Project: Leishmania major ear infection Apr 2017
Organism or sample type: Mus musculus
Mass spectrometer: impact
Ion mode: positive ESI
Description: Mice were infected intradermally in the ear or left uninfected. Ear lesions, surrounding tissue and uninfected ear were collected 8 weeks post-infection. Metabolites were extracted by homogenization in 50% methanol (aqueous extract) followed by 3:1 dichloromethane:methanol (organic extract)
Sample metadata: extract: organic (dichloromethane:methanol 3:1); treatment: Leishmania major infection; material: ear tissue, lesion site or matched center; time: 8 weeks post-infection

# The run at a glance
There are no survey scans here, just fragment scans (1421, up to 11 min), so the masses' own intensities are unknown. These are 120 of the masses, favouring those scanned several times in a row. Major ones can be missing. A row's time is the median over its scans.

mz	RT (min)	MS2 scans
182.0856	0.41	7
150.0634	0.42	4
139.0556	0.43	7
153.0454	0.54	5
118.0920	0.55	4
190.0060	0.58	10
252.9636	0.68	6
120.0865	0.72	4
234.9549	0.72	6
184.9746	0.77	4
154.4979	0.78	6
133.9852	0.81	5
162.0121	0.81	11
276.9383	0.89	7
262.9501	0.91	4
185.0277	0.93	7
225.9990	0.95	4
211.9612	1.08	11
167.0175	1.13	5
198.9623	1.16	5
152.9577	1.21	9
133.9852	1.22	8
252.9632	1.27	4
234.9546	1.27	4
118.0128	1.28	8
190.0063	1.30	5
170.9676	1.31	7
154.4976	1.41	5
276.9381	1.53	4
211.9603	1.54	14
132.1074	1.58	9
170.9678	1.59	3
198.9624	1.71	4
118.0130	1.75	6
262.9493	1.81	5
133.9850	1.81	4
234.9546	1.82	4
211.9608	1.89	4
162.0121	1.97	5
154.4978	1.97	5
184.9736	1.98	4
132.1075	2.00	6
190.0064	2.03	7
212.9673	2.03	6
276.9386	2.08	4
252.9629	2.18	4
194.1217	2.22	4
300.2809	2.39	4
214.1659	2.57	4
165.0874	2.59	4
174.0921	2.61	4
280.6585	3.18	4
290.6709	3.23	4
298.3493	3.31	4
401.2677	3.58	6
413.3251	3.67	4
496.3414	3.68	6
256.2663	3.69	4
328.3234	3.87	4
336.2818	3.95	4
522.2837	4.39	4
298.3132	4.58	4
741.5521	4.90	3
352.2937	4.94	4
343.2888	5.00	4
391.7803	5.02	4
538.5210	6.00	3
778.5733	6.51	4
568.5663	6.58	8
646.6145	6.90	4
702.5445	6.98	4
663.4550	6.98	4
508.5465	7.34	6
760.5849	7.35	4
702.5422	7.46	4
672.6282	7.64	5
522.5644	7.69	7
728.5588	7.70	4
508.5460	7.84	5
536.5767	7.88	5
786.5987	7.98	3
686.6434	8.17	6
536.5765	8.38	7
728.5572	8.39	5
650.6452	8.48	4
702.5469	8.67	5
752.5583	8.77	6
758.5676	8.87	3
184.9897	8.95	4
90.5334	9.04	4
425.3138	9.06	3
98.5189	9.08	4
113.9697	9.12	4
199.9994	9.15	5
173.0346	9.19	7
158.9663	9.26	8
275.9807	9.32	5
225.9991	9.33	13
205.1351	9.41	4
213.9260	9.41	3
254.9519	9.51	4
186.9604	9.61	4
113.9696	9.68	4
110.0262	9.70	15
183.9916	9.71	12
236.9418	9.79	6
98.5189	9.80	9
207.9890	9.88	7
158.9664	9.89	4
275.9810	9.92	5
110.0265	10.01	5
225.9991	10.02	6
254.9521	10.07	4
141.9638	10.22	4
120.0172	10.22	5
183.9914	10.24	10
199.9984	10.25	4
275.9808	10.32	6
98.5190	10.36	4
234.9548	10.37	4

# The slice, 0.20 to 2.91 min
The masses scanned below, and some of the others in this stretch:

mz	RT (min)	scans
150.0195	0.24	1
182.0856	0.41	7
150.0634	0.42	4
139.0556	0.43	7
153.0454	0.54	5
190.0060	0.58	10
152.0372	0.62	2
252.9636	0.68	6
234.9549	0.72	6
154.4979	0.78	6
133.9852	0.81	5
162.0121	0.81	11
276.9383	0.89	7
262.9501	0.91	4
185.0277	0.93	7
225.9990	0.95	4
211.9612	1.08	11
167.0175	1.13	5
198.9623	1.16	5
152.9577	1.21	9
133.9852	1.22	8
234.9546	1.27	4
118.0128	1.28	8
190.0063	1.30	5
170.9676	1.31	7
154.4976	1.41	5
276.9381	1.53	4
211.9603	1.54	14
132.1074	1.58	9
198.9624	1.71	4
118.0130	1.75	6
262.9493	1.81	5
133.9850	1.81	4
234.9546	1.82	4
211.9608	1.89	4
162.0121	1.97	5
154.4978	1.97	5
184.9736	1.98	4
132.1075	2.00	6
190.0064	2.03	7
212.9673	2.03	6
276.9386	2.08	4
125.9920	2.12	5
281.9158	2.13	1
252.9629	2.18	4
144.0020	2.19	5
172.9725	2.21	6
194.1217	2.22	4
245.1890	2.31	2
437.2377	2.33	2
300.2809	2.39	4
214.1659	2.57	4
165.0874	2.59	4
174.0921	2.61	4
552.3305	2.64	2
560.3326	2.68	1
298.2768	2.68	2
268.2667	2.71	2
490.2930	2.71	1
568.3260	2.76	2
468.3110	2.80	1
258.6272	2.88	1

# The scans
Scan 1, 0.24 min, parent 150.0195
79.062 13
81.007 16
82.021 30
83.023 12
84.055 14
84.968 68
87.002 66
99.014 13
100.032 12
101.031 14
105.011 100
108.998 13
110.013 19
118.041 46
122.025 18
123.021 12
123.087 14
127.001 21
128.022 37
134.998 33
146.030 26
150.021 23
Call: Mass differences fit CO to 122.025. Formula: undetermined. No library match.

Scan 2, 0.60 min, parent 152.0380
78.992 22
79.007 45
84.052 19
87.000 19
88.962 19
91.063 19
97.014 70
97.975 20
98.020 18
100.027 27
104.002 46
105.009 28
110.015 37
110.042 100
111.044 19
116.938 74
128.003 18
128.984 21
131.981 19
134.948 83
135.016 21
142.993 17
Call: Formula: undetermined. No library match.

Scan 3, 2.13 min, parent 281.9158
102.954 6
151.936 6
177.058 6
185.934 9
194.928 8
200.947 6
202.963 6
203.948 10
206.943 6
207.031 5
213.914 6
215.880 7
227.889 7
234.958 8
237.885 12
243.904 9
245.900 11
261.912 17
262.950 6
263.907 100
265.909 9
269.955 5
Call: Mass differences fit H2O to 263.907, HF to 261.912. Formula: undetermined. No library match.

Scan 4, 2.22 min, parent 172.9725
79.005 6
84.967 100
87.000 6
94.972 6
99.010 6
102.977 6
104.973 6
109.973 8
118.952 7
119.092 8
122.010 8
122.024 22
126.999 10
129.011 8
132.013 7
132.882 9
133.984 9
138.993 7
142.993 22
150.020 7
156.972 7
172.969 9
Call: Likely inorganic or metal-containing ion. A better scan would help confirm this. Confidence 0.78.

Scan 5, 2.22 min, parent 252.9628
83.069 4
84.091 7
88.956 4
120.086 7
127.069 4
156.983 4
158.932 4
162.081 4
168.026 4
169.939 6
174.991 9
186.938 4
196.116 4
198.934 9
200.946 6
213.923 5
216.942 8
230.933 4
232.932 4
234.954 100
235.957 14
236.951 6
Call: Likely inorganic or metal-containing ion. Confidence 0.80.

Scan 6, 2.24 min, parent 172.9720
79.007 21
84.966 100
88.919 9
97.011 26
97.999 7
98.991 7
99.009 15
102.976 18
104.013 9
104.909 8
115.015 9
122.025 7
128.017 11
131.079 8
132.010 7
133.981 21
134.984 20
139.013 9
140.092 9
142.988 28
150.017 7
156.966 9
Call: Likely inorganic or metal-containing ion. A better scan would help confirm this. Confidence 0.78.

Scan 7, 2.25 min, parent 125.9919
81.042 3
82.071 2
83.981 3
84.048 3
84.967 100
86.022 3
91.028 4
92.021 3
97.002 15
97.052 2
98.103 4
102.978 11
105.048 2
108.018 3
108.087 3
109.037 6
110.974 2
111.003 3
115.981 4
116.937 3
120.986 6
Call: Likely inorganic or metal-containing ion. Confidence 0.80.

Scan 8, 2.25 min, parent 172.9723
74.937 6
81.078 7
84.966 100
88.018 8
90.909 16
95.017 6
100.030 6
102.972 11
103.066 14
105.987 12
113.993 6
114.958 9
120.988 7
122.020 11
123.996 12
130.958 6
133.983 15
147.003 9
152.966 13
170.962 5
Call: Likely inorganic or metal-containing ion. A better scan would help confirm this. Confidence 0.78.

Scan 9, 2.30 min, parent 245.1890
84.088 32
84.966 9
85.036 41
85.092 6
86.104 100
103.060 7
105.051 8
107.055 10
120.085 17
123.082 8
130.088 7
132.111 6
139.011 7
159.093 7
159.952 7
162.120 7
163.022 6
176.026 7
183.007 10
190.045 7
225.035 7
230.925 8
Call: Formula: undetermined. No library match.

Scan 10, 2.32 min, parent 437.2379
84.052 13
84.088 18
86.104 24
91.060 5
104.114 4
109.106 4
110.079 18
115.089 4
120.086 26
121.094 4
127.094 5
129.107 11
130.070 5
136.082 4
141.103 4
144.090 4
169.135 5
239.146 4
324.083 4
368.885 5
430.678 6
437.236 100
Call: Formula: undetermined. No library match.

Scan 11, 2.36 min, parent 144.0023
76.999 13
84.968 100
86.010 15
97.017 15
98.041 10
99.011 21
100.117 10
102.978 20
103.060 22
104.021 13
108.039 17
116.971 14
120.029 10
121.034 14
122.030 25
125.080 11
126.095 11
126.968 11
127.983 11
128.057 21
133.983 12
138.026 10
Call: Likely inorganic or metal-containing ion. A better scan would help confirm this. Confidence 0.75.

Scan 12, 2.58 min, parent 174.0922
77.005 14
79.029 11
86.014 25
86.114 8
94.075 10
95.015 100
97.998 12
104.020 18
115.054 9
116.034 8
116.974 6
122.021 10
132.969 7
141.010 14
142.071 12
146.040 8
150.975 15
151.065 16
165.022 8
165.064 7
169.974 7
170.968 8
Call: Formula: undetermined. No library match.

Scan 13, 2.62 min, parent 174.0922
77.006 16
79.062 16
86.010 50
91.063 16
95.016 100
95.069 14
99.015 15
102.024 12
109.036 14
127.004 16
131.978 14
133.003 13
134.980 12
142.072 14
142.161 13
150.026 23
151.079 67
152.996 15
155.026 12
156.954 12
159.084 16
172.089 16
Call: Formula: undetermined. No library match.

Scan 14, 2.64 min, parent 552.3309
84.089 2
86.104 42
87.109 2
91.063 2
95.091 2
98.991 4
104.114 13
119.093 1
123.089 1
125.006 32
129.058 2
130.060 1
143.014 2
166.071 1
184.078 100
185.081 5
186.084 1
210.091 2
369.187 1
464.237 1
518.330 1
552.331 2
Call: Ion formula probably C26H51NO9P+. A better scan would help confirm this. Confidence 0.79.
Fragment ions:
  552.331: C26H51NO9P+ precursor
  184.078: C12H10NO+

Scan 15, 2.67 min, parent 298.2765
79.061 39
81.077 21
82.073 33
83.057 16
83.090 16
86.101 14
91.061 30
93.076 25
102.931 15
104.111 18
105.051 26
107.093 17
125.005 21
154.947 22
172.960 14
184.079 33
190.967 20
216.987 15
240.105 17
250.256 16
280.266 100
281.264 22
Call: Mass differences fit H2O to 280.266. Formula: undetermined. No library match.

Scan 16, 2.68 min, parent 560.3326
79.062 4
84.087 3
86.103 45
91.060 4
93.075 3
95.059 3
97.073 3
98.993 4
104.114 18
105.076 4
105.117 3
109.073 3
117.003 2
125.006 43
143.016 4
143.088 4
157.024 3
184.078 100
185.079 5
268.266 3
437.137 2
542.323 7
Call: C28H51NO8P+; most likely C28H50NO8P as [M+H]+. No structure assigned. Much of the strong signal is not assigned to this ion.

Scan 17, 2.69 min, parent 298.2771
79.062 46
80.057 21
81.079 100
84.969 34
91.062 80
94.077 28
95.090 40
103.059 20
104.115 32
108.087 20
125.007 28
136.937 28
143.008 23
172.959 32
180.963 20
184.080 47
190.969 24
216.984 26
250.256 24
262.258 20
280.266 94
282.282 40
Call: Mass differences fit H2O to 280.266, 2 H2O to 262.258. Formula: undetermined. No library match.

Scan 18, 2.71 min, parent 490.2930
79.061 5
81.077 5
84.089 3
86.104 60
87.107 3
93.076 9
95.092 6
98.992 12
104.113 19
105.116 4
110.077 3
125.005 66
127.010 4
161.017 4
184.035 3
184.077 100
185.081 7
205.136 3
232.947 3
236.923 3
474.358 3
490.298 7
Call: Ion formula probably C24H45NO7P+. Much of the strong signal is not assigned to this ion.

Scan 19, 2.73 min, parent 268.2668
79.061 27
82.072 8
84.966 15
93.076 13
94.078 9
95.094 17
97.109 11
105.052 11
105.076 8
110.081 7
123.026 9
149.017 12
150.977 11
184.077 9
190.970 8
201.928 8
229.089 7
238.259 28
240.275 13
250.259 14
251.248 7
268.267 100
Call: Mass differences fit H2O to 250.259, CO to 240.275. Formula: undetermined. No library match.

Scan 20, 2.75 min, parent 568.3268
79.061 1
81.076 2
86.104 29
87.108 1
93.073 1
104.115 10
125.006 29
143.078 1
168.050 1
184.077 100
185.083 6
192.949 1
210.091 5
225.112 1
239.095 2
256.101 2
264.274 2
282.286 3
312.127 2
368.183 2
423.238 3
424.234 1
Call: Tentatively the lipid PC 18:1;O2 (C26H50NO10P, [M+H]+). Confidence 0.79.
Fragment ions:
  184.077: C12H10NO+

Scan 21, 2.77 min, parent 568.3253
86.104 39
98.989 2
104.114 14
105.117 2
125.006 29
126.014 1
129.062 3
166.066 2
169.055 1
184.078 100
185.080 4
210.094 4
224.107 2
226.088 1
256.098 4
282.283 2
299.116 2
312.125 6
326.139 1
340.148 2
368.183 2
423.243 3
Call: Tentatively the lipid PC 18:1;O2 (C26H50NO10P, [M+H]+). Confidence 0.79.
Fragment ions:
  312.125: C18H18NO4+
  184.078: C12H10NO+

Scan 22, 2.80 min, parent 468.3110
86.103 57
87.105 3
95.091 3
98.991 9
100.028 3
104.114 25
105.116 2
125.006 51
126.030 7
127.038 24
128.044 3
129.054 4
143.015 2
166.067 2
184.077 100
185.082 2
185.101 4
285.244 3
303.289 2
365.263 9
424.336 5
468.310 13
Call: The ion is C22H47NO7P+. A better scan would help confirm this.

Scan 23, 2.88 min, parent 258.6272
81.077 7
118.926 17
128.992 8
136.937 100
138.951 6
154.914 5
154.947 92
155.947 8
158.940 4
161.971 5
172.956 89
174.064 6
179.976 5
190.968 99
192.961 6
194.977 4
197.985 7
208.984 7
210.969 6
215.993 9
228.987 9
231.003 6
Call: Likely inorganic or metal-containing ion. Confidence 0.80.

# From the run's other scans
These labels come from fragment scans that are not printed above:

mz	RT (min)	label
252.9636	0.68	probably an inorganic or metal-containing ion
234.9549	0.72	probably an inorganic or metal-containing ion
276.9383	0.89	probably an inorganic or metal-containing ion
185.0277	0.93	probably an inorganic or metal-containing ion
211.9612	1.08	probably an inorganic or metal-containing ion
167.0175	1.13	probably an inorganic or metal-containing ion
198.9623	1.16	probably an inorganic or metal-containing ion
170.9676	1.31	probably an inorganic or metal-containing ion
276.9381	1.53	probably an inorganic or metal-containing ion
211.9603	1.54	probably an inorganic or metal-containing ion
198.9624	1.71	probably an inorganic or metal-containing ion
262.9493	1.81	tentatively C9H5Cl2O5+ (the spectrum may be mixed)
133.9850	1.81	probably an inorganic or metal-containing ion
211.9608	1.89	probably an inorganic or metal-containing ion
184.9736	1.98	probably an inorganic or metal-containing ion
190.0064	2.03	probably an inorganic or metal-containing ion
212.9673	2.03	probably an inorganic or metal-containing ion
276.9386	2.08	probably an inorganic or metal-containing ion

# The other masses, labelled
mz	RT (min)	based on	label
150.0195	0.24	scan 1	unlabelled
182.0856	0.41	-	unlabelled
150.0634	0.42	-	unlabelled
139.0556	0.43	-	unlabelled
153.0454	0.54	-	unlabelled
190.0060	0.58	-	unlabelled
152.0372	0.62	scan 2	unlabelled
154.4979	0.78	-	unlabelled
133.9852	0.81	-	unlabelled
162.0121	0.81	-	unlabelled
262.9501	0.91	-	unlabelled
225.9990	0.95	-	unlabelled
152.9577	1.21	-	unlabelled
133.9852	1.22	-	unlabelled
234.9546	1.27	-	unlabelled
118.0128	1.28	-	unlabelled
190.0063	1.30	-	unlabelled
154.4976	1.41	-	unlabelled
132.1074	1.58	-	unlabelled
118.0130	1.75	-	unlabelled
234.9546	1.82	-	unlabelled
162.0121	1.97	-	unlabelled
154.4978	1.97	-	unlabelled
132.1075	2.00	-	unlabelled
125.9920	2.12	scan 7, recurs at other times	probably an inorganic or metal-containing ion (perhaps background, or a peak's tail)
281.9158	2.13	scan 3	unlabelled
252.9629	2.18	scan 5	probably an inorganic or metal-containing ion
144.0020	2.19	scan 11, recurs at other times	probably an inorganic or metal-containing ion (perhaps background, or a peak's tail)
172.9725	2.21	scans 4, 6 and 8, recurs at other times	probably an inorganic or metal-containing ion (perhaps background, or a peak's tail)
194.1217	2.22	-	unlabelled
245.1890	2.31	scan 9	unlabelled
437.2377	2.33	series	likely a PEG-type polymer or detergent, in a series with steps of C2H4O
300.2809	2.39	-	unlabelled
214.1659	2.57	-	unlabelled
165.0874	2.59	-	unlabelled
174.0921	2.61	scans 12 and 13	unlabelled
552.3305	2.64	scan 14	tentatively C26H51NO9P+
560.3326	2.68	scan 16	probably C28H50NO8P [M+H]+ (the spectrum may be mixed)
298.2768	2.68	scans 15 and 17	unlabelled
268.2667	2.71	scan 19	unlabelled
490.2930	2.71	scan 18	tentatively C24H45NO7P+ (the spectrum may be mixed)
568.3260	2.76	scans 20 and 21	tentatively PC 18:1;O2, C26H50NO10P [M+H]+
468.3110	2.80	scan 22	probably C22H47NO7P+
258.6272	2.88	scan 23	probably an inorganic or metal-containing ion